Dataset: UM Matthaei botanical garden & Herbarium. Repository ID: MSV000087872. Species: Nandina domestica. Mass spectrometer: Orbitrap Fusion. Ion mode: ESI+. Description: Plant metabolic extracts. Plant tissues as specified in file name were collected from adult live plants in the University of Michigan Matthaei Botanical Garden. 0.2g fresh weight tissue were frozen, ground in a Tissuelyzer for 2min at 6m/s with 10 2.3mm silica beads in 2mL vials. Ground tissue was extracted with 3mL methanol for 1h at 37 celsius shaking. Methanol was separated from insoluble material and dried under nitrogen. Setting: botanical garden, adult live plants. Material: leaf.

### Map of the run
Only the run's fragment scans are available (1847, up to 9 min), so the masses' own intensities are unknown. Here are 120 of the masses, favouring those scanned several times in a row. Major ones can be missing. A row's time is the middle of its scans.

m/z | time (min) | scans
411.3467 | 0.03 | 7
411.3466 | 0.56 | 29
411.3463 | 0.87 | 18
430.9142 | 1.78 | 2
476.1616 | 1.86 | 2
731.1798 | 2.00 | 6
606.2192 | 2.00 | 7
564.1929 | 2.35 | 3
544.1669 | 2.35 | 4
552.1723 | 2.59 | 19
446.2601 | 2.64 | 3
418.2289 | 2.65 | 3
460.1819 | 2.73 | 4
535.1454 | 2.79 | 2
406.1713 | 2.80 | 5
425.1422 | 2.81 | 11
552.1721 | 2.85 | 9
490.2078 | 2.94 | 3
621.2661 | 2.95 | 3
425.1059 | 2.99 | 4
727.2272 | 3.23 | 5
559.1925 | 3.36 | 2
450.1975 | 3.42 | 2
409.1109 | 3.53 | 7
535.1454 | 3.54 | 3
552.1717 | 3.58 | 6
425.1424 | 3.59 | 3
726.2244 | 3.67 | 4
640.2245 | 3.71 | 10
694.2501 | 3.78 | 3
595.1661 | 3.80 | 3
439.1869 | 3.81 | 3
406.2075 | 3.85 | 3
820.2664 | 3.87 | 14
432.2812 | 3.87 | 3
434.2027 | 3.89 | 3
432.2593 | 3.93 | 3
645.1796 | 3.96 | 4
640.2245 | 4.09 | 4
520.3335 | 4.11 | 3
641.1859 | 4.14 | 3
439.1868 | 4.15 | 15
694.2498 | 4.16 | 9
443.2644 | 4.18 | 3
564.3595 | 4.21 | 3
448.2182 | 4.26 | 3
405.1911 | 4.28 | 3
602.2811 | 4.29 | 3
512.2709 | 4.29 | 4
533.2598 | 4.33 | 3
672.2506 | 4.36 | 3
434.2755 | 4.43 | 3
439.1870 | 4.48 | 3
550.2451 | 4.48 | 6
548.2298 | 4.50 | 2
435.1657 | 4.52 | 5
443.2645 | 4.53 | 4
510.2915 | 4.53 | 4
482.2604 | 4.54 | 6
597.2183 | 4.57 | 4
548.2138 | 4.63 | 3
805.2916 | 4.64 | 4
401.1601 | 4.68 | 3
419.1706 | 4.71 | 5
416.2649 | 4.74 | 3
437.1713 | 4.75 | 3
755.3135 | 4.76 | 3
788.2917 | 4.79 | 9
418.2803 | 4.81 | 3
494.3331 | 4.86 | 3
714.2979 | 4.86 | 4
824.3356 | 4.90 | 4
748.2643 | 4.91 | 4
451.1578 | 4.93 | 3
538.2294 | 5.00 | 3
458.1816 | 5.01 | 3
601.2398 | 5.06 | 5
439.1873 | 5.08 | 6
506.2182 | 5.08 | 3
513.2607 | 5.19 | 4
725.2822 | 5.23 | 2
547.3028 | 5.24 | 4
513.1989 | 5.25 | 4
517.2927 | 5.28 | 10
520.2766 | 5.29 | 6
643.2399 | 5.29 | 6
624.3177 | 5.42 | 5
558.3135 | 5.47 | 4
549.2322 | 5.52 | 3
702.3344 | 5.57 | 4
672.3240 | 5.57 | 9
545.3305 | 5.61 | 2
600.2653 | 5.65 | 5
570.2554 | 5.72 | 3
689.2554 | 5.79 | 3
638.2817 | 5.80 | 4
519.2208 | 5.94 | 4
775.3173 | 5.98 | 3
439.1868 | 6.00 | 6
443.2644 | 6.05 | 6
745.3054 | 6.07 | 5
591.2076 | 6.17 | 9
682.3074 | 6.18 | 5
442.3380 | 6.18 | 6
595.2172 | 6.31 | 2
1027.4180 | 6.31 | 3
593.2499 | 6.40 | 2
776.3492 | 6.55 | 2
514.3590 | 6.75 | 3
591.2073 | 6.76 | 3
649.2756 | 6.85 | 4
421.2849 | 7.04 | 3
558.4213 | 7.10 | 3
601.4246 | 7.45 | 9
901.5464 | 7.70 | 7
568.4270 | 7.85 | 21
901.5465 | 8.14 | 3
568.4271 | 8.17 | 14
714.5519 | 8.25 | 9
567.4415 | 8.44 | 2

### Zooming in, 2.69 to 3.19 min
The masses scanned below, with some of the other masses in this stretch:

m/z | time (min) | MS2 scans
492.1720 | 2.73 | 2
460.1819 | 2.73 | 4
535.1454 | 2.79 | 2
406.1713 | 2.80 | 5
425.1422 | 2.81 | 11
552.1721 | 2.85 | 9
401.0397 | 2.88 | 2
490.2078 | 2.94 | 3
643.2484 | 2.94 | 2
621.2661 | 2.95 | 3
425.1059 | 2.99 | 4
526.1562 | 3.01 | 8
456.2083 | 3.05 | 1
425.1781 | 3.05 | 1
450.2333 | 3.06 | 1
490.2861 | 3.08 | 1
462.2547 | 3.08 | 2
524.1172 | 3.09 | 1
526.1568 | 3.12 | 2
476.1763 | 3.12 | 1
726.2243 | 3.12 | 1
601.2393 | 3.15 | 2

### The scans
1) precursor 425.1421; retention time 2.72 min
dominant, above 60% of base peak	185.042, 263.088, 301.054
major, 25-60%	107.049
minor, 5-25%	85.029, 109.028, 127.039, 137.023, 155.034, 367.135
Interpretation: Likely formula C18H26O10 ([M+Na]+, ion C18H26NaO10+).
Peaks:
- m/z 85.029 C4H5O2+
- m/z 107.049 C7H7O+
- m/z 109.028 C6H5O2+
- m/z 127.039 C6H7O3+
- m/z 137.023 C7H5O3+
- m/z 155.034 C7H7O4+
- m/z 185.042 C6H10NaO5+
- m/z 263.088 C12H16NaO5+
- m/z 301.054 C10H14NaO9+

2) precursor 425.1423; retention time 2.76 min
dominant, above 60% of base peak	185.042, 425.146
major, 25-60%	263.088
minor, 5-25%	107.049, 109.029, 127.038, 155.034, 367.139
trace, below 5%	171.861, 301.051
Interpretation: Neutral losses: C6H10O5 to 263.088. Small ions: 109.029 C6H5O2+. No formula scored well. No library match.

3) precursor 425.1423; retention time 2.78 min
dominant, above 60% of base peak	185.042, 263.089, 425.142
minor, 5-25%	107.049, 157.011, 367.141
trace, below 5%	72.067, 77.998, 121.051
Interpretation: Likely formula C18H26O10 ([M+Na]+, ion C18H26NaO10+).
Peaks:
- m/z 107.049 C7H7O+
- m/z 157.011 C4H6NaO5+
- m/z 185.042 C6H10NaO5+
- m/z 263.089 C12H16NaO5+
- m/z 425.142 C18H26NaO10+ precursor

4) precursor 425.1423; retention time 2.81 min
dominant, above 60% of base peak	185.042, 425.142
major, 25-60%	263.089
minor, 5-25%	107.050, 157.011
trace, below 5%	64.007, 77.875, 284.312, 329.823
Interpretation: Likely formula C18H26O10 ([M+Na]+, ion C18H26NaO10+).
Peaks:
- m/z 107.050 C7H7O+
- m/z 157.011 C4H6NaO5+
- m/z 185.042 C6H10NaO5+
- m/z 263.089 C12H16NaO5+
- m/z 425.142 C18H26NaO10+ precursor

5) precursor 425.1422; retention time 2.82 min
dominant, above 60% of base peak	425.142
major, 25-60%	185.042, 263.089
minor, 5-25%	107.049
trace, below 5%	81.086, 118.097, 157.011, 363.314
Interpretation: Likely formula C18H26O10 ([M+Na]+, ion C18H26NaO10+).
Peaks:
- m/z 107.049 C7H7O+
- m/z 157.011 C4H6NaO5+
- m/z 185.042 C6H10NaO5+
- m/z 263.089 C12H16NaO5+
- m/z 425.142 C18H26NaO10+ precursor

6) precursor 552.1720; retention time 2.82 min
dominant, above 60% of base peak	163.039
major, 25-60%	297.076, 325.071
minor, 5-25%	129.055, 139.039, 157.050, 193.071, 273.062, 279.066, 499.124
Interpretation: Likely formula C25H26O13 ([M+NH4]+, ion C25H30NO13+).
Peaks:
- m/z 129.055 C6H9O3+
- m/z 139.039 C7H7O3+
- m/z 157.050 C7H9O4+
- m/z 163.039 C9H7O3+
- m/z 193.071 C7H13O6+
- m/z 273.062 C11H13O8+
- m/z 279.066 C17H11O4+
- m/z 297.076 C17H13O5+
- m/z 325.071 C18H13O6+
- m/z 499.124 C25H23O11+ (2 H2O + NH3 lost)

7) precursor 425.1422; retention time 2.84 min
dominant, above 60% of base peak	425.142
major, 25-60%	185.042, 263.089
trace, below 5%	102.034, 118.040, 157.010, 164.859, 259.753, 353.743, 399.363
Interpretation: Likely formula C18H26O10 ([M+Na]+, ion C18H26NaO10+).
Peaks:
- m/z 157.010 C4H6NaO5+
- m/z 185.042 C6H10NaO5+
- m/z 263.089 C12H16NaO5+
- m/z 425.142 C18H26NaO10+ precursor

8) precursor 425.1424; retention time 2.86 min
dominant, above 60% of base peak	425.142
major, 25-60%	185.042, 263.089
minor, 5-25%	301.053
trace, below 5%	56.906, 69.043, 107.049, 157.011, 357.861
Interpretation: Likely formula C18H26O10 ([M+Na]+, ion C18H26NaO10+).
Peaks:
- m/z 107.049 C7H7O+
- m/z 157.011 C4H6NaO5+
- m/z 185.042 C6H10NaO5+
- m/z 263.089 C12H16NaO5+
- m/z 301.053 C10H14NaO9+
- m/z 425.142 C18H26NaO10+ precursor

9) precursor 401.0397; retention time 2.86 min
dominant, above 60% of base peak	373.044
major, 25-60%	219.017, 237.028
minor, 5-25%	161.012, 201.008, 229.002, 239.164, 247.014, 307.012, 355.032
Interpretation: Likely metal adduct ion.

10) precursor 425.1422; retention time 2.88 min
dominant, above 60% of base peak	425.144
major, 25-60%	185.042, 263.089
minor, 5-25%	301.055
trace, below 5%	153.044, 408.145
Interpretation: Likely formula C18H26O10 ([M+Na]+, ion C18H26NaO10+).
Peaks:
- m/z 185.042 C6H10NaO5+
- m/z 263.089 C12H16NaO5+
- m/z 425.144 C18H26NaO10+ precursor

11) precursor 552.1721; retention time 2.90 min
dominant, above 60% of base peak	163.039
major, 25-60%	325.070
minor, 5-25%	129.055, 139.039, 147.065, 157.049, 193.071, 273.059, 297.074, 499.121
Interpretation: Likely formula C25H26O13 ([M+NH4]+, ion C25H30NO13+).
Peaks:
- m/z 129.055 C6H9O3+
- m/z 139.039 C7H7O3+
- m/z 147.065 C6H11O4+
- m/z 157.049 C7H9O4+
- m/z 163.039 C9H7O3+
- m/z 193.071 C7H13O6+
- m/z 325.070 C18H13O6+

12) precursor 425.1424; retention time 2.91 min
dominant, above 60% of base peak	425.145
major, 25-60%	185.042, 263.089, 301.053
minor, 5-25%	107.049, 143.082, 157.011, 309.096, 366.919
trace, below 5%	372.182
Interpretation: Neutral losses: C6H10O5 to 263.089. Small ions: 143.082 C6H11N2O2+, 107.049 C7H7O+. Candidate ion formulas, none certain: C16H21N6O8+ 0.23. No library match.

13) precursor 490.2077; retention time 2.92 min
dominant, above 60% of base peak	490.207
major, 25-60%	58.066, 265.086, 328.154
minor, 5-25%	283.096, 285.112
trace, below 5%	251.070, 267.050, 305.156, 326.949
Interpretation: The ion is C25H32NO9+.
Peaks:
- m/z 58.066 C3H8N+
- m/z 251.070 C16H11O3+
- m/z 265.086 C17H13O3+
- m/z 267.050 C12H11O7+
- m/z 283.096 C17H15O4+
- m/z 285.112 C17H17O4+
- m/z 328.154 C19H22NO4+
- m/z 490.207 C25H32NO9+ precursor

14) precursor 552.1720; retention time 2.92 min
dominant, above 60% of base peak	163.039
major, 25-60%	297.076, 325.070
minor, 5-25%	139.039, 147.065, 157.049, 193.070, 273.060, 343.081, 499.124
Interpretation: Likely formula C25H26O13 ([M+NH4]+, ion C25H30NO13+).
Peaks:
- m/z 139.039 C7H7O3+
- m/z 147.065 C6H11O4+
- m/z 157.049 C7H9O4+
- m/z 163.039 C9H7O3+
- m/z 193.070 C7H13O6+
- m/z 273.060 C11H13O8+
- m/z 297.076 C17H13O5+
- m/z 325.070 C18H13O6+
- m/z 343.081 C18H15O7+
- m/z 499.124 C25H23O11+ (2 H2O + NH3 lost)

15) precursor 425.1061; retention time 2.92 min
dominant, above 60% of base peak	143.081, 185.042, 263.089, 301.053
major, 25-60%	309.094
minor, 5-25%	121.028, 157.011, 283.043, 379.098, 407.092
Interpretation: Small ions: 143.081 C6H11N2O2+. Candidate ion formulas, none certain: C15H17N6O9+ 0.26; C15H25N2O8S2+ 0.10. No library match.

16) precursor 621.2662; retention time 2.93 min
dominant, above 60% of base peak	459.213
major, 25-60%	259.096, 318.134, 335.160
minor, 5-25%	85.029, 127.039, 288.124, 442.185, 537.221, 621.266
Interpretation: Neutral losses: C6H10O5 to 459.213. Small ions: 127.039 C6H7O3+, 85.029 C4H5O2+. Candidate ion formulas, none certain: C30H41N2O12+ 0.14. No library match.

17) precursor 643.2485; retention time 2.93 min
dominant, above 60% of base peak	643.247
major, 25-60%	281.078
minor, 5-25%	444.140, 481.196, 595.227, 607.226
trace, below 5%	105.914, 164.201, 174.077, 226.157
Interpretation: Neutral losses: 2 H2O to 607.226, C6H10O5 to 481.196. Candidate ion formulas, none certain: C30H40N2NaO12+ 0.12. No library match.

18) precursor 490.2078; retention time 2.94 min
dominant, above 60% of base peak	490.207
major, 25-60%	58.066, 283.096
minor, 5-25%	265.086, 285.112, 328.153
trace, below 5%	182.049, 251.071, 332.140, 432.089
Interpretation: The ion is C25H32NO9+.
Peaks:
- m/z 58.066 C3H8N+
- m/z 251.071 C16H11O3+
- m/z 265.086 C17H13O3+
- m/z 283.096 C17H15O4+
- m/z 285.112 C17H17O4+
- m/z 328.153 C19H22NO4+
- m/z 490.207 C25H32NO9+ precursor

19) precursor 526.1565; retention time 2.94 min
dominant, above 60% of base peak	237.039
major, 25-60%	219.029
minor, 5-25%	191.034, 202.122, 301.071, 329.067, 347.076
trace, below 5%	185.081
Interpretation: Likely formula C23H24O13 ([M+NH4]+, ion C23H28NO13+).
Peaks:
- m/z 191.034 C10H7O4+
- m/z 202.122 C13H16NO+
- m/z 219.029 C11H7O5+
- m/z 237.039 C11H9O6+
- m/z 301.071 C16H13O6+
- m/z 329.067 C17H13O7+
- m/z 347.076 C17H15O8+

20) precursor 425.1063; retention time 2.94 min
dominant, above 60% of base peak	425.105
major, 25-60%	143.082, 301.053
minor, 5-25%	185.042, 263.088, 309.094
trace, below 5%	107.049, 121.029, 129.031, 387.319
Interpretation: Small ions: 143.082 C6H11N2O2+, 107.049 C7H7O+. No formula scored well. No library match.

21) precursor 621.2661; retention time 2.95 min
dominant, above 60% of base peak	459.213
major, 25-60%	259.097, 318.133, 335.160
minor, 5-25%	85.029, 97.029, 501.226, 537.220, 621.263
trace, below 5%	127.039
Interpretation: Neutral losses: C6H10O5 to 459.213. Small ions: 97.029 C5H5O2+, 85.029 C4H5O2+. Candidate ion formulas, none certain: C30H41N2O12+ 0.12. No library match.

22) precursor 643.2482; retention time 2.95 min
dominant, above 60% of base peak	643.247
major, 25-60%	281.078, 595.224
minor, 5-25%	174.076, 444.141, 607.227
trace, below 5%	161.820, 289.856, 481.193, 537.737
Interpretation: Neutral losses: 2 H2O to 607.227, C6H10O5 to 481.193. Candidate ion formulas, none certain: C30H40N2NaO12+ 0.20; C36H39N2O7S+ 0.08. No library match.

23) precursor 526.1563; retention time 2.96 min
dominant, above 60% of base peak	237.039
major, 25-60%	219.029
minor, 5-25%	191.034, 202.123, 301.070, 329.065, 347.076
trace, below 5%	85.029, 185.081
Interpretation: The ion is C23H28NO13+.
Peaks:
- m/z 191.034 C10H7O4+
- m/z 202.123 C13H16NO+
- m/z 219.029 C11H7O5+
- m/z 237.039 C11H9O6+
- m/z 301.070 C16H13O6+
- m/z 329.065 C17H13O7+
- m/z 347.076 C17H15O8+

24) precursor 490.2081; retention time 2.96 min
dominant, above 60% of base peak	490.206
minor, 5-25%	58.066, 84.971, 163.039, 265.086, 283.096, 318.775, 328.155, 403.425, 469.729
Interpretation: The ion is C25H32NO9+.
Peaks:
- m/z 58.066 C3H8N+
- m/z 163.039 C9H7O3+
- m/z 265.086 C17H13O3+
- m/z 283.096 C17H15O4+
- m/z 328.155 C19H22NO4+
- m/z 490.206 C25H32NO9+ precursor

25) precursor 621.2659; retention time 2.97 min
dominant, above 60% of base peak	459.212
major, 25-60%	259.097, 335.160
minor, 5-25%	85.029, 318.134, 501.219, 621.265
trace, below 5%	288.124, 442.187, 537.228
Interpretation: Neutral losses: C6H10O5 to 459.212. Small ions: 85.029 C4H5O2+. No formula scored well. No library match.

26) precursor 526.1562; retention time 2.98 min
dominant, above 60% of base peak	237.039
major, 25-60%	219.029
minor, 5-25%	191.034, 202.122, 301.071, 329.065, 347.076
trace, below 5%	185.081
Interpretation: The ion is C23H28NO13+.
Peaks:
- m/z 191.034 C10H7O4+
- m/z 202.122 C13H16NO+
- m/z 219.029 C11H7O5+
- m/z 237.039 C11H9O6+
- m/z 301.071 C16H13O6+
- m/z 329.065 C17H13O7+
- m/z 347.076 C17H15O8+

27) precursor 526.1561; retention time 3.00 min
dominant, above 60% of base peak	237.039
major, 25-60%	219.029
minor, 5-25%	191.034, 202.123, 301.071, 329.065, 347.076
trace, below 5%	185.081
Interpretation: The ion is C23H28NO13+.
Peaks:
- m/z 191.034 C10H7O4+
- m/z 202.123 C13H16NO+
- m/z 219.029 C11H7O5+
- m/z 237.039 C11H9O6+
- m/z 301.071 C16H13O6+
- m/z 329.065 C17H13O7+
- m/z 347.076 C17H15O8+

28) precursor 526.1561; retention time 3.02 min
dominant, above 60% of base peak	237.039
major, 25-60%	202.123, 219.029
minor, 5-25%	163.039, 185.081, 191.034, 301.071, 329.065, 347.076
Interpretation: The ion is C23H28NO13+.
Peaks:
- m/z 163.039 C9H7O3+
- m/z 185.081 C9H13O4+
- m/z 191.034 C10H7O4+
- m/z 202.123 C13H16NO+
- m/z 219.029 C11H7O5+
- m/z 237.039 C11H9O6+
- m/z 301.071 C16H13O6+
- m/z 329.065 C17H13O7+
- m/z 347.076 C17H15O8+

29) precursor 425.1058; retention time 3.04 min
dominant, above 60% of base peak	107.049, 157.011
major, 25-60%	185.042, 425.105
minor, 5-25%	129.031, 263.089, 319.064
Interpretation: Candidate ion formulas, none certain: C17H22NaO11+ 0.84. Top candidate: [M+Na]+ of C17H22O11. Under C17H22NaO11+: assigned ions: 319.064 C10H16NaO10+, 263.089 C12H16NaO5+, 185.042 C6H10NaO5+, 157.011 C4H6NaO5+, 129.031 C7H6NaO+, 107.049 C7H7O+. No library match.

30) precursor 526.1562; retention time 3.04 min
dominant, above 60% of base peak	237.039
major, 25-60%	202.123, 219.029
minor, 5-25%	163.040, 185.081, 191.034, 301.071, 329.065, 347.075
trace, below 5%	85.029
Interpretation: The ion is C23H28NO13+.
Peaks:
- m/z 163.040 C9H7O3+
- m/z 185.081 C9H13O4+
- m/z 191.034 C10H7O4+
- m/z 202.123 C13H16NO+
- m/z 219.029 C11H7O5+
- m/z 237.039 C11H9O6+
- m/z 301.071 C16H13O6+
- m/z 329.065 C17H13O7+
- m/z 347.075 C17H15O8+

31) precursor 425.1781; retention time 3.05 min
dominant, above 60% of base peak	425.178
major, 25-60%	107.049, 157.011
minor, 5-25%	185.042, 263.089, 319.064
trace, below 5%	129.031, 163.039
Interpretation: Small ions: 107.049 C7H7O+. Candidate ion formulas, none certain: C19H30NaO9+ 0.50; C25H29O4S+ 0.39. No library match.

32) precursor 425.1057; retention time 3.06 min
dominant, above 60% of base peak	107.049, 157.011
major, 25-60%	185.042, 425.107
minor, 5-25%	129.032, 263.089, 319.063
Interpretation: Candidate ion formulas, none certain: C17H22NaO11+ 0.65; C23H21O6S+ 0.23. Top candidate: [M+Na]+ of C17H22O11. Under C17H22NaO11+: assigned ions: 319.063 C10H16NaO10+, 263.089 C12H16NaO5+, 185.042 C6H10NaO5+, 157.011 C4H6NaO5+, 129.032 C7H6NaO+, 107.049 C7H7O+. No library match.

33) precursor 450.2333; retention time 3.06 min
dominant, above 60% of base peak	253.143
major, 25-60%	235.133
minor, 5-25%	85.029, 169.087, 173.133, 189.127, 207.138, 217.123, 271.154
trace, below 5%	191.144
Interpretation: Likely formula C20H32O10 ([M+NH4]+, ion C20H36NO10+).
Peaks:
- m/z 85.029 C4H5O2+
- m/z 169.087 C9H13O3+
- m/z 173.133 C13H17+
- m/z 189.127 C13H17O+
- m/z 191.144 C13H19O+
- m/z 207.138 C13H19O2+
- m/z 217.123 C14H17O2+
- m/z 235.133 C14H19O3+
- m/z 253.143 C14H21O4+
- m/z 271.154 C14H23O5+

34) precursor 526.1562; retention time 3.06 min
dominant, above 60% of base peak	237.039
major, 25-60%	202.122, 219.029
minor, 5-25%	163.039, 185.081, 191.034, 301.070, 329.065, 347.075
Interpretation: The ion is C23H28NO13+.
Peaks:
- m/z 163.039 C9H7O3+
- m/z 185.081 C9H13O4+
- m/z 191.034 C10H7O4+
- m/z 202.122 C13H16NO+
- m/z 219.029 C11H7O5+
- m/z 237.039 C11H9O6+
- m/z 301.070 C16H13O6+
- m/z 329.065 C17H13O7+
- m/z 347.075 C17H15O8+

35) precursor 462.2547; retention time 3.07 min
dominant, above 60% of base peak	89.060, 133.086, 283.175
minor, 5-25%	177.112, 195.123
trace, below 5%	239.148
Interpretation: Likely formula C18H36O12 ([M+NH4]+, ion C18H40NO12+). Likely class: Organooxygen compounds.
Peaks:
- m/z 89.060 C4H9O2+
- m/z 133.086 C6H13O3+
- m/z 177.112 C8H17O4+
- m/z 195.123 C8H19O5+
- m/z 283.175 C12H27O7+
Structure candidates for C18H36O12 [M+NH4]+, most likely first:
- OCCOCCOCCOCCOCCOCCOC1OC(CO)C(O)C(O)C1O (in silico), p=20%
- not listed, p=80%

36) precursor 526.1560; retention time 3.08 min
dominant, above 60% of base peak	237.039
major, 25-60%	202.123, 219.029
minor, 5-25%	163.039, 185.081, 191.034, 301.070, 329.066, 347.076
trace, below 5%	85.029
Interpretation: The ion is C23H28NO13+.
Peaks:
- m/z 85.029 C4H5O2+
- m/z 163.039 C9H7O3+
- m/z 185.081 C9H13O4+
- m/z 191.034 C10H7O4+
- m/z 202.123 C13H16NO+
- m/z 219.029 C11H7O5+
- m/z 237.039 C11H9O6+
- m/z 301.070 C16H13O6+
- m/z 329.066 C17H13O7+
- m/z 347.076 C17H15O8+

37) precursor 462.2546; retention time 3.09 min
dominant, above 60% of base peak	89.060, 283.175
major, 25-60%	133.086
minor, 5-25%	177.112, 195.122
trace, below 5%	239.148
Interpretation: Likely formula C18H36O12 ([M+NH4]+, ion C18H40NO12+).
Peaks:
- m/z 89.060 C4H9O2+
- m/z 133.086 C6H13O3+
- m/z 177.112 C8H17O4+
- m/z 195.122 C8H19O5+
- m/z 283.175 C12H27O7+
Structure candidates for C18H36O12 [M+NH4]+, most likely first:
- OCCOCCOCCOCCOCCOCCOC1OC(CO)C(O)C(O)C1O (in silico), p=20%
- not listed, p=80%

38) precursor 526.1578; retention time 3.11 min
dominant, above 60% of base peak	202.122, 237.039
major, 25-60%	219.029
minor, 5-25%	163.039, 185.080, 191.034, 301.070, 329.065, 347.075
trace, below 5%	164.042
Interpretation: The ion is C23H28NO13+.
Peaks:
- m/z 163.039 C9H7O3+
- m/z 185.080 C9H13O4+
- m/z 191.034 C10H7O4+
- m/z 202.122 C13H16NO+
- m/z 219.029 C11H7O5+
- m/z 237.039 C11H9O6+
- m/z 301.070 C16H13O6+
- m/z 329.065 C17H13O7+
- m/z 347.075 C17H15O8+

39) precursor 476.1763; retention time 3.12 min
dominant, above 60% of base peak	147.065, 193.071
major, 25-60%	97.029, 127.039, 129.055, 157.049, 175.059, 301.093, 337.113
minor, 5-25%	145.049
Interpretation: Ion formula probably C20H30NO12+.
Peaks:
- m/z 97.029 C5H5O2+
- m/z 127.039 C6H7O3+
- m/z 129.055 C6H9O3+
- m/z 145.049 C6H9O4+
- m/z 147.065 C6H11O4+
- m/z 157.049 C7H9O4+
- m/z 175.059 C7H11O5+
- m/z 193.071 C7H13O6+
- m/z 301.093 C13H17O8+
- m/z 337.113 C13H21O10+

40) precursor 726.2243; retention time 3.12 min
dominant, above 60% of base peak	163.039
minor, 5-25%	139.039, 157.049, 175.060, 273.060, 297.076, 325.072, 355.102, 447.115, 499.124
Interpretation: Likely formula C32H36O18 ([M+NH4]+, ion C32H40NO18+).
Peaks:
- m/z 139.039 C7H7O3+
- m/z 157.049 C7H9O4+
- m/z 163.039 C9H7O3+
- m/z 175.060 C7H11O5+
- m/z 273.060 C11H13O8+
- m/z 297.076 C17H13O5+
- m/z 325.072 C18H13O6+
- m/z 355.102 C16H19O9+
- m/z 447.115 C18H23O13+
- m/z 499.124 C25H23O11+
Structure candidates for C32H36O18 [M+NH4]+, most likely first:
- O=C(OC1CC(O)(C(=O)O)CC(O)C1O)C1C(C(=O)OC2CC(O)(C(=O)O)CC(O)C2O)C(c2ccc(O)c(O)c2)C1c1ccc(O)c(O)c1, p=18%
- not listed, p=82%

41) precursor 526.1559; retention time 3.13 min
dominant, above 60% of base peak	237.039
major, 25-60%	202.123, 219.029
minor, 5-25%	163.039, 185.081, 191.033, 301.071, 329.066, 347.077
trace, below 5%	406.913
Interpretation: The ion is C23H28NO13+.
Peaks:
- m/z 163.039 C9H7O3+
- m/z 185.081 C9H13O4+
- m/z 191.033 C10H7O4+
- m/z 202.123 C13H16NO+
- m/z 219.029 C11H7O5+
- m/z 237.039 C11H9O6+
- m/z 301.071 C16H13O6+
- m/z 329.066 C17H13O7+
- m/z 347.077 C17H15O8+

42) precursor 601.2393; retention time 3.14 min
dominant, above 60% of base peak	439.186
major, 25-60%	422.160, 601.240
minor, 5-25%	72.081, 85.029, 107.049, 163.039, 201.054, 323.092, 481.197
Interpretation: Neutral losses: C6H10O5 to 439.186. Small ions: 107.049 C7H7O+, 85.029 C4H5O2+, 72.081 C4H10N+. No formula scored well. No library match.

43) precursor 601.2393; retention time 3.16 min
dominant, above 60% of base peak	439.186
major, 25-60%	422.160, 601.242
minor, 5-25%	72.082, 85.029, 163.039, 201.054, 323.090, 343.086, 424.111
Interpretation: Neutral losses: C6H10O5 to 439.186. Small ions: 85.029 C4H5O2+, 72.082 C4H10N+. No formula scored well. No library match.

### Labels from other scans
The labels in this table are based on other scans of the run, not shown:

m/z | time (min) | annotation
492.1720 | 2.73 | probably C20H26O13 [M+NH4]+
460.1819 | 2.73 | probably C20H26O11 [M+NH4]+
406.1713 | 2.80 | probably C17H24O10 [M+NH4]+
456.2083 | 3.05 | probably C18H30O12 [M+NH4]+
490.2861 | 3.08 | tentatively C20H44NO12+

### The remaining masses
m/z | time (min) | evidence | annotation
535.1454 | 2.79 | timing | probably [M+H]+ of the molecule that gives 552.1721 (C25H26O13)
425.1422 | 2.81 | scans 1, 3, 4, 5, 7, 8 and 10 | probably C18H26O10 [M+Na]+
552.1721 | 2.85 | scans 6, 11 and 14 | probably C25H26O13 [M+NH4]+
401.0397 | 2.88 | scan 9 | probably a metal adduct ion
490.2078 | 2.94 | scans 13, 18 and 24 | C25H32NO9+
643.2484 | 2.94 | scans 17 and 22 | no label
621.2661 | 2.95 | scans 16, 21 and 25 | no label
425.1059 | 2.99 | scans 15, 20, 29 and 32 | no label
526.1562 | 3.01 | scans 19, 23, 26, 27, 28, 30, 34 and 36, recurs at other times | probably C23H24O13 [M+NH4]+ (perhaps background, or a peak's tail)
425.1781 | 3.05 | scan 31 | no label
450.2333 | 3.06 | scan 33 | probably C20H32O10 [M+NH4]+
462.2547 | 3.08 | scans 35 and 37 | probably C18H36O12 [M+NH4]+
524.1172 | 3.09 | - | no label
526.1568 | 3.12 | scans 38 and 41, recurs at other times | C23H28NO13+ (perhaps background, or a peak's tail)
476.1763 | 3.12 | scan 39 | tentatively C20H30NO12+
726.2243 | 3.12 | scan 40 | probably C32H36O18 [M+NH4]+
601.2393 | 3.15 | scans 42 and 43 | no label

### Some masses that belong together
- At 2.85 min, 2 masses probably come from one molecule, C25H26O13: 552.1721 [M+NH4]+ and 535.1454 [M+H]+.